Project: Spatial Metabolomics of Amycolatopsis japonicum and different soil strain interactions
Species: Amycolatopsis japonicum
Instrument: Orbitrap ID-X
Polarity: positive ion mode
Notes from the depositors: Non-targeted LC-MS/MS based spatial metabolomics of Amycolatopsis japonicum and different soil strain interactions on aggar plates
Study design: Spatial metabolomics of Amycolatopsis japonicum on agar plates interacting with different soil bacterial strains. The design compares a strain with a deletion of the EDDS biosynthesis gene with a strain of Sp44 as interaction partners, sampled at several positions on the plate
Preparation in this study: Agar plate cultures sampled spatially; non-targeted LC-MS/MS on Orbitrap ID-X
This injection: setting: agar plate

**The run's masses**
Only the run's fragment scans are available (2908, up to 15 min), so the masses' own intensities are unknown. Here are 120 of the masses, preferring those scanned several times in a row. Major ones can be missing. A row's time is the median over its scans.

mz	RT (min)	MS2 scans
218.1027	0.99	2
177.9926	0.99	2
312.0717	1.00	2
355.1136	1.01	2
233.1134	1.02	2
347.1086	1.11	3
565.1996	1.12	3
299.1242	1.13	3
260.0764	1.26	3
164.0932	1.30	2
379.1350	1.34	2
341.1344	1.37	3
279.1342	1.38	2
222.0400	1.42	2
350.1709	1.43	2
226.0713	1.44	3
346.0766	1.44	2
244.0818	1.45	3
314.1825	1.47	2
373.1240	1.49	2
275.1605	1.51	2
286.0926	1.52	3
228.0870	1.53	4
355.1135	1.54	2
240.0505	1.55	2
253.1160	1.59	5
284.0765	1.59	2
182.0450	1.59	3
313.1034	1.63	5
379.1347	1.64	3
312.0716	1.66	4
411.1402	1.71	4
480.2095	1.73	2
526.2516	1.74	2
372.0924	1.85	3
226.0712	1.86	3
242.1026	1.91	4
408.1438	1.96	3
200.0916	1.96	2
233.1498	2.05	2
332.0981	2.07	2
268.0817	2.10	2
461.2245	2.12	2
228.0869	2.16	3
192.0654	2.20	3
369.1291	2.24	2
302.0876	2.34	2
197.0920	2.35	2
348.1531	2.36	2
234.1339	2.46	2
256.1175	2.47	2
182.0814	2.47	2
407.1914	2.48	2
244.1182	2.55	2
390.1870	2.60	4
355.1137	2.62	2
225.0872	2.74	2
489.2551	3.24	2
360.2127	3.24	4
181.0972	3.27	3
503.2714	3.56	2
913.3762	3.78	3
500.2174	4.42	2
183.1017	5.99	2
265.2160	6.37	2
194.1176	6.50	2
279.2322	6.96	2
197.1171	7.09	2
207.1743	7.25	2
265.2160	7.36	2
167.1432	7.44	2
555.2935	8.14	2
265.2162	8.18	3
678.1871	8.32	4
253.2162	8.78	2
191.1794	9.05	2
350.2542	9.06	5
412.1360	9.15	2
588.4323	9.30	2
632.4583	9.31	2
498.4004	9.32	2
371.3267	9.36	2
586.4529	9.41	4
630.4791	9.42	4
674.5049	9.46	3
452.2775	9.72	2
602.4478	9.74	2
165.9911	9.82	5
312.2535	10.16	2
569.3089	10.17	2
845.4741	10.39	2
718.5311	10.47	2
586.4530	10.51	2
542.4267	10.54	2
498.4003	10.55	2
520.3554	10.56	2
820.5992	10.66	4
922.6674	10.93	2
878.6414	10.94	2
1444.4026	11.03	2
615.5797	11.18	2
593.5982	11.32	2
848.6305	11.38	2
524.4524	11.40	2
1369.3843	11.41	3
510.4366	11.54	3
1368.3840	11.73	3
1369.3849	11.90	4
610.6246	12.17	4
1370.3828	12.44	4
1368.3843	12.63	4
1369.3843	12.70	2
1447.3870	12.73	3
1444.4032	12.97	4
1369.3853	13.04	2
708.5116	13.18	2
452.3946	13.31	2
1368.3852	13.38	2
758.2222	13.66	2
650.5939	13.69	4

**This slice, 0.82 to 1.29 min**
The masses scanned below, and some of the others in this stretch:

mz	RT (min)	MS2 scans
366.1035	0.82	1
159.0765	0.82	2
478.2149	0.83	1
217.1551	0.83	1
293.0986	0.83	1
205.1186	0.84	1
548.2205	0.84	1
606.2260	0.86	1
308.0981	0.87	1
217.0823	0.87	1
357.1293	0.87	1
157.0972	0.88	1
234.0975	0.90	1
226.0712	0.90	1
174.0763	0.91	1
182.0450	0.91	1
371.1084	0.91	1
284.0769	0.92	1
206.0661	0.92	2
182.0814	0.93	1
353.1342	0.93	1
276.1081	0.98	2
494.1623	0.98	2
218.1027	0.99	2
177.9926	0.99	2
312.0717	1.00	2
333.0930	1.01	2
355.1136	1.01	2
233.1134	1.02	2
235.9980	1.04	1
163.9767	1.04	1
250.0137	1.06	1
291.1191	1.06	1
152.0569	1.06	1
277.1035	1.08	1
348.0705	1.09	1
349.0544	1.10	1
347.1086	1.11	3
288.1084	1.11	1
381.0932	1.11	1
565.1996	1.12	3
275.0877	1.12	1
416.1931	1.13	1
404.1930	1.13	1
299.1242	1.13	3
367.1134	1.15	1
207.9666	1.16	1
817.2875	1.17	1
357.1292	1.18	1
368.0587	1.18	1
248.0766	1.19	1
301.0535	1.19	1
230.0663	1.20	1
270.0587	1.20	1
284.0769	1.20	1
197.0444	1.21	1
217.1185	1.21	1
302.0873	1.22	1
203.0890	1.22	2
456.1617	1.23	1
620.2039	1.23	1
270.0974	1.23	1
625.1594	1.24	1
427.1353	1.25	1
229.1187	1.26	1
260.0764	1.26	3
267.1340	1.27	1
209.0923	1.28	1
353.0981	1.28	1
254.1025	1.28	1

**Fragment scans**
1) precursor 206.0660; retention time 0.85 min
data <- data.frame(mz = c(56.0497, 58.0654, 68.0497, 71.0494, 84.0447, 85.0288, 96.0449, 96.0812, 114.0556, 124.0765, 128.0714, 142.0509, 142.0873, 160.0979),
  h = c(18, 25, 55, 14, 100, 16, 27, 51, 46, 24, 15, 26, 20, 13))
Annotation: Likely formula C7H11NO6 ([M+H]+, ion C7H12NO6+). Confidence 0.92. Class: Carboxylic acids and derivatives.
Ranked candidates for C7H11NO6 [M+H]+:
- 2-(carboxymethylamino)pentanedioic acid, O=C(O)CCC(NCC(=O)O)C(=O)O: 0.49
- something else: 0.51
Peak formulas, by exact mass:
- 128.0714: C6H10NO2+
- 114.0556: C5H8NO2+
- 96.0449: C5H6NO+
- 85.0288: C4H5O2+
- 84.0447: C4H6NO+
- 71.0494: C4H7O+
- 68.0497: C4H6N+
- 58.0654: C3H8N+
- 56.0497: C3H6N+

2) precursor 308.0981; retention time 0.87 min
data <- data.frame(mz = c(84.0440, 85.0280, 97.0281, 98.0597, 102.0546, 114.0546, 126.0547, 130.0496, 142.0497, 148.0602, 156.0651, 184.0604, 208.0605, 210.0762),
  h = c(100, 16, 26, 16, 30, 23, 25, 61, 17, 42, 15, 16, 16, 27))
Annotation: Ion formula C11H18NO9+; adduct and structure open. Confidence 0.99. Class: Carboxylic acids and derivatives.
Peak formulas, by exact mass:
- 210.0762: C10H12NO4+
- 208.0605: C10H10NO4+
- 184.0604: C8H10NO4+
- 156.0651: C7H10NO3+
- 148.0602: C5H10NO4+
- 142.0497: C6H8NO3+
- 130.0496: C5H8NO3+
- 126.0547: C6H8NO2+
- 114.0546: C5H8NO2+
- 102.0546: C4H8NO2+
- 98.0597: C5H8NO+
- 97.0281: C5H5O2+
- 85.0280: C4H5O2+
- 84.0440: C4H6NO+

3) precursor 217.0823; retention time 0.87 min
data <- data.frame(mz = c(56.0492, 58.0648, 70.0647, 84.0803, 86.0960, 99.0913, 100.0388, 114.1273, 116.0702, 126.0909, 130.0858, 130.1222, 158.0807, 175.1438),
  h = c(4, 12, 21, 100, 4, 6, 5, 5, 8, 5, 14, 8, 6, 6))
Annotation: Ion formula probably C8H13N2O5+. Confidence 0.63.
Peak formulas, by exact mass:
- 158.0807: C7H12NO3+
- 130.0858: C6H12NO2+
- 126.0909: C7H12NO+
- 116.0702: C5H10NO2+
- 100.0388: C4H6NO2+
- 99.0913: C5H11N2+
- 86.0960: C5H12N+
- 84.0803: C5H10N+
- 70.0647: C4H8N+
- 58.0648: C3H8N+
- 56.0492: C3H6N+

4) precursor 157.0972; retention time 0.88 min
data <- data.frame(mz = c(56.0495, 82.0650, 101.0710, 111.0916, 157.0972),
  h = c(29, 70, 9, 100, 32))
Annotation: Likely formula C7H12N2O2 ([M+H]+, ion C7H13N2O2+). Confidence 0.99. Class: Carboxylic acids and derivatives.
Ranked candidates for C7H12N2O2 [M+H]+:
- 2-ethyl-1,4,5,6-tetrahydropyrimidine-6-carboxylic acid, CCC1=NCCC(C(=O)O)N1: 0.15
- 3,8-diazabicyclo[3.2.1]octane-2-carboxylic acid, O=C(O)C1NCC2CCC1N2: 0.05
- something else: 0.80
Peak formulas, by exact mass:
- 157.0972: C7H13N2O2+ (precursor)
- 111.0916: C6H11N2+
- 101.0710: C4H9N2O+
- 82.0650: C5H8N+
- 56.0495: C3H6N+

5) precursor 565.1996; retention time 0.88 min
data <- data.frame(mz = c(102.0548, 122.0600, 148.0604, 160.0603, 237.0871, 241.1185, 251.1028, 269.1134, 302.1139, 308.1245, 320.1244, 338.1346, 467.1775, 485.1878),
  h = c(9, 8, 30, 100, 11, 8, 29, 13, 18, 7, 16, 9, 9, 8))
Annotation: Ion formula probably C21H33N4O14+. Confidence 0.56.
Peak formulas, by exact mass:
- 485.1878: C20H29N4O10+
- 467.1775: C20H27N4O9+
- 338.1346: C15H20N3O6+
- 320.1244: C15H18N3O5+
- 308.1245: C14H18N3O5+
- 302.1139: C15H16N3O4+
- 269.1134: C12H17N2O5+
- 251.1028: C12H15N2O4+
- 241.1185: C11H17N2O4+
- 237.0871: C11H13N2O4+
- 160.0603: C6H10NO4+
- 148.0604: C5H10NO4+
- 122.0600: C7H8NO+
- 102.0548: C4H8NO2+

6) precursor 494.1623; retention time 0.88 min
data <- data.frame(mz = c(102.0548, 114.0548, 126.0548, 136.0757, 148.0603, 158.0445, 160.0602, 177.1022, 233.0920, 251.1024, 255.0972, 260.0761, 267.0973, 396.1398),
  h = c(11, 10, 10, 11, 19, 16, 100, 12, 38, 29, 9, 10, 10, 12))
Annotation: Ion formula probably C18H28N3O13+. Confidence 0.59.
Peak formulas, by exact mass:
- 396.1398: C17H22N3O8+
- 267.0973: C12H15N2O5+
- 260.0761: C10H14NO7+
- 255.0972: C11H15N2O5+
- 251.1024: C12H15N2O4+
- 233.0920: C12H13N2O3+
- 177.1022: C10H13N2O+
- 160.0602: C6H10NO4+
- 158.0445: C6H8NO4+
- 148.0603: C5H10NO4+
- 136.0757: C8H10NO+
- 126.0548: C6H8NO2+
- 114.0548: C5H8NO2+
- 102.0548: C4H8NO2+

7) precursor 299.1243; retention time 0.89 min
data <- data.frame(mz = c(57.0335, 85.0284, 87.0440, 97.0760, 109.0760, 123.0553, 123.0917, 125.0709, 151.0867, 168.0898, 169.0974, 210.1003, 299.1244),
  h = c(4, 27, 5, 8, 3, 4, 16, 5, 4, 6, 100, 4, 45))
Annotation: Ion formula C13H19N2O6+; adduct and structure open. Confidence 1.00. Class: Carboxylic acids and derivatives.
Peak formulas, by exact mass:
- 299.1244: C13H19N2O6+ (precursor)
- 169.0974: C8H13N2O2+
- 125.0709: C6H9N2O+
- 123.0917: C7H11N2+
- 97.0760: C5H9N2+
- 87.0440: C4H7O2+
- 85.0284: C4H5O2+

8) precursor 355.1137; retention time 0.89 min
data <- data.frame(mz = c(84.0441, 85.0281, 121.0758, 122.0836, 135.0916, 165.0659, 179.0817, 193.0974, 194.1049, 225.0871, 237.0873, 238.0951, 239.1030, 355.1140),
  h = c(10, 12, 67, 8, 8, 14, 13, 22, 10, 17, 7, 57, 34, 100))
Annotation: Likely formula C15H18N2O8 ([M+H]+, ion C15H19N2O8+). Confidence 0.79. Class: Carboxylic acids and derivatives.
Peak formulas, by exact mass:
- 355.1140: C15H19N2O8+ (precursor)
- 239.1030: C11H15N2O4+
- 238.0951: C11H14N2O4+•
- 237.0873: C11H13N2O4+
- 225.0871: C10H13N2O4+
- 194.1049: C10H14N2O2+•
- 193.0974: C10H13N2O2+
- 179.0817: C9H11N2O2+
- 165.0659: C8H9N2O2+
- 135.0916: C8H11N2+
- 122.0836: C7H10N2+•
- 121.0758: C7H9N2+
- 85.0281: C4H5O2+
- 84.0441: C4H6NO+

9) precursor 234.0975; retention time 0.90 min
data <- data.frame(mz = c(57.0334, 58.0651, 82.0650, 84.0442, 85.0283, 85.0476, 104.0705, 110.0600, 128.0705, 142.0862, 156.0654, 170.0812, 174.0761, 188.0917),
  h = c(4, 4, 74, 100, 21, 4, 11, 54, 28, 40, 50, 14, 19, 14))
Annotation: Likely formula C9H15NO6 ([M+H]+, ion C9H16NO6+). Confidence 1.00. Class: Carboxylic acids and derivatives.
Ranked candidates for C9H15NO6 [M+H]+:
- COC(=O)C(C)NC(CCC(=O)O)C(=O)O (in silico): 0.15
- something else: 0.85
Peak formulas, by exact mass:
- 188.0917: C8H14NO4+
- 174.0761: C7H12NO4+
- 170.0812: C8H12NO3+
- 156.0654: C7H10NO3+
- 142.0862: C7H12NO2+
- 128.0705: C6H10NO2+
- 110.0600: C6H8NO+
- 104.0705: C4H10NO2+
- 85.0283: C4H5O2+
- 84.0442: C4H6NO+
- 82.0650: C5H8N+
- 58.0651: C3H8N+
- 57.0334: C3H5O+

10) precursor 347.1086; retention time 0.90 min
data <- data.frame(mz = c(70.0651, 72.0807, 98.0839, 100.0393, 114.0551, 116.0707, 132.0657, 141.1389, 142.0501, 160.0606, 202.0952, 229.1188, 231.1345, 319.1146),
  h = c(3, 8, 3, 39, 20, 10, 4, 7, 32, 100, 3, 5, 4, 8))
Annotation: Ion formula probably C13H19N2O9+. Confidence 0.56.
Peak formulas, by exact mass:
- 229.1188: C10H17N2O4+
- 160.0606: C6H10NO4+
- 142.0501: C6H8NO3+
- 132.0657: C5H10NO3+
- 116.0707: C5H10NO2+
- 114.0551: C5H8NO2+
- 100.0393: C4H6NO2+
- 72.0807: C4H10N+

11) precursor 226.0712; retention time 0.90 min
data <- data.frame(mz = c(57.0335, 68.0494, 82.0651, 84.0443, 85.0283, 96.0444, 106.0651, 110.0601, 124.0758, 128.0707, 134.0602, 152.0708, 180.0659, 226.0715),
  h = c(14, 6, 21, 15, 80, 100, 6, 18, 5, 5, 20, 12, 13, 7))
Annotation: Ion formula C10H12NO5+; adduct and structure open. Confidence 0.99.
Peak formulas, by exact mass:
- 226.0715: C10H12NO5+ (precursor)
- 180.0659: C9H10NO3+
- 152.0708: C8H10NO2+
- 134.0602: C8H8NO+
- 128.0707: C6H10NO2+
- 124.0758: C7H10NO+
- 110.0601: C6H8NO+
- 106.0651: C7H8N+
- 96.0444: C5H6NO+
- 85.0283: C4H5O2+
- 84.0443: C4H6NO+
- 82.0651: C5H8N+
- 68.0494: C4H6N+
- 57.0335: C3H5O+

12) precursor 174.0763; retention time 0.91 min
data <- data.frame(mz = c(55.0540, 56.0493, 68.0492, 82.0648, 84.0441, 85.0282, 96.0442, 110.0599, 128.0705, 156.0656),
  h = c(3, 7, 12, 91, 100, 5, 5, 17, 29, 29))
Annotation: Ion formula C7H12NO4+; adduct and structure open. Confidence 1.00. Class: Carboxylic acids and derivatives. May be an in-source fragment.
Peak formulas, by exact mass:
- 156.0656: C7H10NO3+
- 128.0705: C6H10NO2+
- 110.0599: C6H8NO+
- 96.0442: C5H6NO+
- 85.0282: C4H5O2+
- 84.0441: C4H6NO+
- 82.0648: C5H8N+
- 68.0492: C4H6N+
- 56.0493: C3H6N+

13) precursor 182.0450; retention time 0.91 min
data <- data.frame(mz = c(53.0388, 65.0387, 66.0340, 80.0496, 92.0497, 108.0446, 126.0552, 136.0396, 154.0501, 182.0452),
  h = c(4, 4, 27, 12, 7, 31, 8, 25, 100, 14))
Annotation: Ion formula C8H8NO4+; adduct and structure open. Confidence 1.00. Class: Pyridines and derivatives.
Peak formulas, by exact mass:
- 182.0452: C8H8NO4+ (precursor)
- 154.0501: C7H8NO3+
- 136.0396: C7H6NO2+
- 126.0552: C6H8NO2+
- 108.0446: C6H6NO+
- 92.0497: C6H6N+
- 80.0496: C5H6N+
- 66.0340: C4H4N+
- 65.0387: C5H5+
- 53.0388: C4H5+

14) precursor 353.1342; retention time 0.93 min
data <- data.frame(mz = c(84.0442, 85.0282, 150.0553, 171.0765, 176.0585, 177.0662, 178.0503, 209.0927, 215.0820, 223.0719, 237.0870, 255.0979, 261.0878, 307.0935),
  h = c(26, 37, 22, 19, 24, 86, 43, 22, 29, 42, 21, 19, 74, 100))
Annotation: Precursor loses C8H13NO5 to 150.0553. Fragments with one fitting formula: 171.0765 C7H11N2O3+, 85.0282 C4H5O2+, 84.0442 C4H6NO+. Commonly read as 84.0442 (glutamate or glutamine fragment), though other structures fit. No formula scored well. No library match.

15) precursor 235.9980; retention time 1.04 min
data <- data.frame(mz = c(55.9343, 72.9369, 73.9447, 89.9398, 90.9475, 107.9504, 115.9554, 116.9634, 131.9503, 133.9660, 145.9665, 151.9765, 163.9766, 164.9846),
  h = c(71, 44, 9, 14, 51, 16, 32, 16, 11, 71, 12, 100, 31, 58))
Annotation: Likely inorganic or metal-containing ion. Confidence 0.80.

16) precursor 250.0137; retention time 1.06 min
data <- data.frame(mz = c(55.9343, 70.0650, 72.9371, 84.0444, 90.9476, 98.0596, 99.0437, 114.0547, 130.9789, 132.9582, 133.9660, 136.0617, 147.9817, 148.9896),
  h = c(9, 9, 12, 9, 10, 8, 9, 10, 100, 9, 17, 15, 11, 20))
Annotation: Likely inorganic or metal-containing ion. Confidence 0.80.

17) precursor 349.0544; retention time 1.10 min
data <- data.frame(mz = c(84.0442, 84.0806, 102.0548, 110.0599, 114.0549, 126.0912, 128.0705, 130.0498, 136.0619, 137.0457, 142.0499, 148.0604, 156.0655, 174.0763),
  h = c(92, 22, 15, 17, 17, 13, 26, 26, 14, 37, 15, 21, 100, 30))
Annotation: Tentative formulas, best first: C10H14N4O8P+, score 0.82. Top candidate: [M+H]+ of C10H13N4O8P. If C10H14N4O8P+: assigned product ions: 174.0763 C7H12NO4+, 156.0655 C7H10NO3+, 148.0604 C5H10NO4+, 142.0499 C6H8NO3+, 137.0457 C5H5N4O+, 130.0498 C5H8NO3+, 128.0705 C6H10NO2+, 126.0912 C7H12NO+, 114.0549 C5H8NO2+, 110.0599 C6H8NO+, 102.0548 C4H8NO2+, 84.0806 C5H10N+, 84.0442 C4H6NO+. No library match.

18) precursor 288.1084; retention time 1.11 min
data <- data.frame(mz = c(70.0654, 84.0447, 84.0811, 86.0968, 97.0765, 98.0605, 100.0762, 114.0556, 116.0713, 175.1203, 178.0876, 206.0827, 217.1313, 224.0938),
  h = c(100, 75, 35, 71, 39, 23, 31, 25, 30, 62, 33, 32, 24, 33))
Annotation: Likely formula C12H17NO7 ([M+H]+, ion C12H18NO7+). A better scan would help confirm this. Confidence 0.77.
Peak formulas, by exact mass:
- 116.0713: C5H10NO2+
- 114.0556: C5H8NO2+
- 100.0762: C5H10NO+
- 98.0605: C5H8NO+
- 86.0968: C5H12N+
- 84.0811: C5H10N+
- 84.0447: C4H6NO+
- 70.0654: C4H8N+

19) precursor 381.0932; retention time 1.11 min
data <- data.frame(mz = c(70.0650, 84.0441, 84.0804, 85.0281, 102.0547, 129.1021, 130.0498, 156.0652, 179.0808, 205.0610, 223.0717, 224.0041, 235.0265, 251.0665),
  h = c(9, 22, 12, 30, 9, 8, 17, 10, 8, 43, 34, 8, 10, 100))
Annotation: Precursor loses C6H8O6 to 205.0610. Tentative formulas, best first: C16H17N2O9+, score 0.86. Top candidate: [M+H]+ of C16H16N2O9. If C16H17N2O9+: fragments: 251.0665 C11H11N2O5+, 224.0041 C5H6NO9+, 223.0717 C10H11N2O4+, 205.0610 C10H9N2O3+, 179.0808 C9H11N2O2+, 156.0652 C7H10NO3+, 130.0498 C5H8NO3+, 102.0547 C4H8NO2+, 85.0281 C4H5O2+, 84.0804 C5H10N+, 84.0441 C4H6NO+, 70.0650 C4H8N+. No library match.

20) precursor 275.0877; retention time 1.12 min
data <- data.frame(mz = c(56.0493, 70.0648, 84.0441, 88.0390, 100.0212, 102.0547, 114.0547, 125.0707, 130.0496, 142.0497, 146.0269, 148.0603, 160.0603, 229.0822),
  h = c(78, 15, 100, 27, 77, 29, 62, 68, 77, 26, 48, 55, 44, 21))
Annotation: Likely formula C10H14N2O7 ([M+H]+, ion C10H15N2O7+). Confidence 0.75. Class: Carboxylic acids and derivatives.
Peak formulas, by exact mass:
- 229.0822: C9H13N2O5+
- 160.0603: C6H10NO4+
- 148.0603: C5H10NO4+
- 142.0497: C6H8NO3+
- 130.0496: C5H8NO3+
- 125.0707: C6H9N2O+
- 114.0547: C5H8NO2+
- 102.0547: C4H8NO2+
- 88.0390: C3H6NO2+
- 84.0441: C4H6NO+
- 70.0648: C4H8N+
- 56.0493: C3H6N+

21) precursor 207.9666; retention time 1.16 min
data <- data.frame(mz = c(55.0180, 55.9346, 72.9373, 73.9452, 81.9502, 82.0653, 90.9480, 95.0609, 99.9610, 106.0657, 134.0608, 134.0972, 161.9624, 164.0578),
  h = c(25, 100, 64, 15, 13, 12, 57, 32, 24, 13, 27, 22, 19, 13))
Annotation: Likely inorganic or metal-containing ion. Confidence 0.80.

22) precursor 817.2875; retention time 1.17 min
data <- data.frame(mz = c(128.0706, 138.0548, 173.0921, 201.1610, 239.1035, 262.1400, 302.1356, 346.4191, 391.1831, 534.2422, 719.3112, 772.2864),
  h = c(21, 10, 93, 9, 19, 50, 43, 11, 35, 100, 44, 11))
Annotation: Precursor loses H3PO4 to 719.3112. Fragments with one fitting formula: 173.0921 C7H13N2O3+, 138.0548 C7H8NO2+, 128.0706 C6H10NO2+. No formula scored well. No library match.

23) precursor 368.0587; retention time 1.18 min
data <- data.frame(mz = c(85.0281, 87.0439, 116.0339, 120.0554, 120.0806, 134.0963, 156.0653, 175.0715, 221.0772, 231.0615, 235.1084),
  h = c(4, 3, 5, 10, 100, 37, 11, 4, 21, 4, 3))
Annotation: Fragments with one fitting formula: 156.0653 C7H10NO3+, 134.0963 C9H12N+, 120.0806 C8H10N+, 120.0554 C6H6N3+, 116.0339 C4H6NO3+. Commonly read as 120.0806 (phenylalanine immonium), though other structures fit. Tentative formulas, best first: C11H18N3O7S2+, score 0.41. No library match.

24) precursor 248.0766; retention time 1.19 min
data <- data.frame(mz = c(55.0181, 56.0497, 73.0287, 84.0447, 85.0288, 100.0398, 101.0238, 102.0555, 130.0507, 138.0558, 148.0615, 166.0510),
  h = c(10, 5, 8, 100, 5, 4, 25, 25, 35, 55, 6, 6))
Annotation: Tentatively N(2)-Succinylglutamate, O=C(O)CCC(=O)NC(CCC(=O)O)C(=O)O (C9H13NO7, [M+H]+). Confidence 0.64. Class: Carboxylic acids and derivatives.
Ranked candidates for C9H13NO7 [M+H]+:
- N(2)-Succinylglutamate, O=C(O)CCC(=O)NC(CCC(=O)O)C(=O)O: 0.64
- something else: 0.36
Peak formulas, by exact mass:
- 130.0507: C5H8NO3+
- 102.0555: C4H8NO2+
- 101.0238: C4H5O3+
- 85.0288: C4H5O2+
- 84.0447: C4H6NO+
- 73.0287: C3H5O2+
- 56.0497: C3H6N+
- 55.0181: C3H3O+

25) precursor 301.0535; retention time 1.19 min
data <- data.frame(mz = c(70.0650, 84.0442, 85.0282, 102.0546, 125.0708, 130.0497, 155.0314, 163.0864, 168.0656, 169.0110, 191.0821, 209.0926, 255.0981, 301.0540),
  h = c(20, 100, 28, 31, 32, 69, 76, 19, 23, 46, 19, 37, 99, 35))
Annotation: Precursor loses C5H8O4 to 169.0110. Fragments with one fitting formula: 130.0497 C5H8NO3+, 85.0282 C4H5O2+, 84.0442 C4H6NO+, 70.0650 C4H8N+. Commonly read as 84.0442 (glutamate or glutamine fragment), 70.0650 (proline immonium), though other structures fit. No formula scored well. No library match.

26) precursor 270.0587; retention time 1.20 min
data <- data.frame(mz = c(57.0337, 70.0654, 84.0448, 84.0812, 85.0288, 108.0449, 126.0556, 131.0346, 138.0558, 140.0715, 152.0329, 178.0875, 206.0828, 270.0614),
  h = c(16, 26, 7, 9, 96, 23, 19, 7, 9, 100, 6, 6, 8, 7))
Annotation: Elutes with scan 24, and the two masses fit one molecule, C9H13NO7, as [M+H]+ there and [M+Na]+ here. That would make the ion C9H13NNaO7+.
Peak formulas, by exact mass:
- 131.0346: C5H7O4+
- 126.0556: C6H8NO2+
- 108.0449: C6H6NO+
- 85.0288: C4H5O2+
- 84.0812: C5H10N+
- 84.0448: C4H6NO+
- 70.0654: C4H8N+
- 57.0337: C3H5O+

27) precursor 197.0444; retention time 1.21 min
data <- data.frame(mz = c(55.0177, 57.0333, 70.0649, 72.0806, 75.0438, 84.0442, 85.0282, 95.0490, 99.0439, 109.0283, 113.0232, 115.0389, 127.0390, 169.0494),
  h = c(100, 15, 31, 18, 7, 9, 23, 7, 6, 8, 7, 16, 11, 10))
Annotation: Precursor loses CO to 169.0494. Fragments with one fitting formula: 169.0494 C8H9O4+, 127.0390 C6H7O3+, 115.0389 C5H7O3+, 113.0232 C5H5O3+, 109.0283 C6H5O2+, 99.0439 C5H7O2+, 95.0490 C6H7O+, 85.0282 C4H5O2+, 75.0438 C3H7O2+, 57.0333 C3H5O+, 55.0177 C3H3O+. No formula scored well. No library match.

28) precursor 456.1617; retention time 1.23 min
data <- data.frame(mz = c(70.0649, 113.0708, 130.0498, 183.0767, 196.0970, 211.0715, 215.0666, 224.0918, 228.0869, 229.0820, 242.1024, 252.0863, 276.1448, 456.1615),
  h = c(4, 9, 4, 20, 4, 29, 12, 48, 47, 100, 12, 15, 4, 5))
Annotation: Tentative formulas, best first: C19H26N3O10+, score 0.73. Top candidate: [M+H]+ of C19H25N3O10. If C19H26N3O10+: assigned product ions: 276.1448 C12H22NO6+, 252.0863 C12H14NO5+, 242.1024 C11H16NO5+, 229.0820 C9H13N2O5+, 228.0869 C10H14NO5+, 224.0918 C11H14NO4+, 215.0666 C8H11N2O5+, 211.0715 C9H11N2O4+, 196.0970 C10H14NO3+, 183.0767 C8H11N2O3+, 113.0708 C5H9N2O+, 70.0649 C4H8N+. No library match.

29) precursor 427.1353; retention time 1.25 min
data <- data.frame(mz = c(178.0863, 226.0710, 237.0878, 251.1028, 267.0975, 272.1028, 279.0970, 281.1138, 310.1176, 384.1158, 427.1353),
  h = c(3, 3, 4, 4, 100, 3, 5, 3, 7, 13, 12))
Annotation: No formula scored well. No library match.

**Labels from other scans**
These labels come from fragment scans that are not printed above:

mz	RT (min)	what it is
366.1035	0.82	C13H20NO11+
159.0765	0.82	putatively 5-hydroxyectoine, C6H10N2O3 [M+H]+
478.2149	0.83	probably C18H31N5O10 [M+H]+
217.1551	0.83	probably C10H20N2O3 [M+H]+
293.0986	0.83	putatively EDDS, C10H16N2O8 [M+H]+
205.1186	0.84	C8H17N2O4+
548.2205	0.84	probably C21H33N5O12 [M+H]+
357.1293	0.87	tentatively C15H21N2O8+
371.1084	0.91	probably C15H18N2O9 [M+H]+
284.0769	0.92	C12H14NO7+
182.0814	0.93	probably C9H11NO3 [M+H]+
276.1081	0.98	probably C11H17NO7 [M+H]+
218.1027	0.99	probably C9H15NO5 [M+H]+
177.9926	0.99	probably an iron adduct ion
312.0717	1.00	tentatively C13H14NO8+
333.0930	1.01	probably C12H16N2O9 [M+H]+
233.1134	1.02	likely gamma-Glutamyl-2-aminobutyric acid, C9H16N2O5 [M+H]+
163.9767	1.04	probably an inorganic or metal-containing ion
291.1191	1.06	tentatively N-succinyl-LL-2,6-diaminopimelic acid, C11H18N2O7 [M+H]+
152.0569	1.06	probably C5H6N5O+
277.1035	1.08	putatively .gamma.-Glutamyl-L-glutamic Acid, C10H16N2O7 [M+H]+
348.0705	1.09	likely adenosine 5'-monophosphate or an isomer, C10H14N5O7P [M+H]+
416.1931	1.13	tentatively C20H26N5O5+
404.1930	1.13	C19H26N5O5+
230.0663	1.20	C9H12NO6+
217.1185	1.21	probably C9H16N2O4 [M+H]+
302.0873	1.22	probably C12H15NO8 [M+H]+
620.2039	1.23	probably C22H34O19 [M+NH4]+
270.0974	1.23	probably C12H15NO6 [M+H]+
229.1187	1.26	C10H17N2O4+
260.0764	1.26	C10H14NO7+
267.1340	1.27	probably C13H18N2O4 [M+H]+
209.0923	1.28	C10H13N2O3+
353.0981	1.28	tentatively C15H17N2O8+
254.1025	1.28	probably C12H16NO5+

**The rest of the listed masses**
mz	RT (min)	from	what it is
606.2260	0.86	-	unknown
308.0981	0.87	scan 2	C11H18NO9+
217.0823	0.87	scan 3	tentatively C8H13N2O5+
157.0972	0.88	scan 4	probably C7H12N2O2 [M+H]+
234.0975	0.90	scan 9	probably C9H15NO6 [M+H]+
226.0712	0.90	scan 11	C10H12NO5+
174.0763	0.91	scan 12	C7H12NO4+
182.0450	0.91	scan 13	C8H8NO4+
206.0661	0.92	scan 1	probably C7H11NO6 [M+H]+
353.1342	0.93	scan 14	unknown
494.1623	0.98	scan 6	tentatively C18H28N3O13+
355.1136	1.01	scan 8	probably C15H18N2O8 [M+H]+
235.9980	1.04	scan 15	probably an inorganic or metal-containing ion
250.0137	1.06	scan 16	probably an inorganic or metal-containing ion
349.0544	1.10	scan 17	unknown
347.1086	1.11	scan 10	tentatively C13H19N2O9+
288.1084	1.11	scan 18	probably C12H17NO7 [M+H]+
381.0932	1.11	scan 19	unknown
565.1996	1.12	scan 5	tentatively C21H33N4O14+
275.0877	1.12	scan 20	probably C10H14N2O7 [M+H]+
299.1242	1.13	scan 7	C13H19N2O6+
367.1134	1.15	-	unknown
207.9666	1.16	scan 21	probably an inorganic or metal-containing ion
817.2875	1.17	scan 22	unknown
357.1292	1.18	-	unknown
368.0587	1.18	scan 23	unknown
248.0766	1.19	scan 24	tentatively N(2)-Succinylglutamate, C9H13NO7 [M+H]+
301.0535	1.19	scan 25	unknown
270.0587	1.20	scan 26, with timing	probably [M+Na]+ of the molecule that gives 248.0766 (tentatively N(2)-Succinylglutamate)
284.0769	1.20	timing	probably [M+H-H2O]+ of the molecule that gives 302.0873 (C12H15NO8)
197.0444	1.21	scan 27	unknown
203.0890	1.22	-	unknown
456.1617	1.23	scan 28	unknown
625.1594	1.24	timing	probably [M+Na]+ of the molecule that gives 620.2039 (C22H34O19)
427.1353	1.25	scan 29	unknown

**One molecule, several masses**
- At 1.19 min, 2 masses probably come from one molecule, tentatively N(2)-Succinylglutamate (C9H13NO7): 248.0766 [M+H]+ and 270.0587 [M+Na]+.
- At 1.22 min, 2 masses probably come from one molecule, C12H15NO8: 302.0873 [M+H]+ and 284.0769 [M+H-H2O]+.
- At 1.23 min, 2 masses probably come from one molecule, C22H34O19: 620.2039 [M+NH4]+ and 625.1594 [M+Na]+.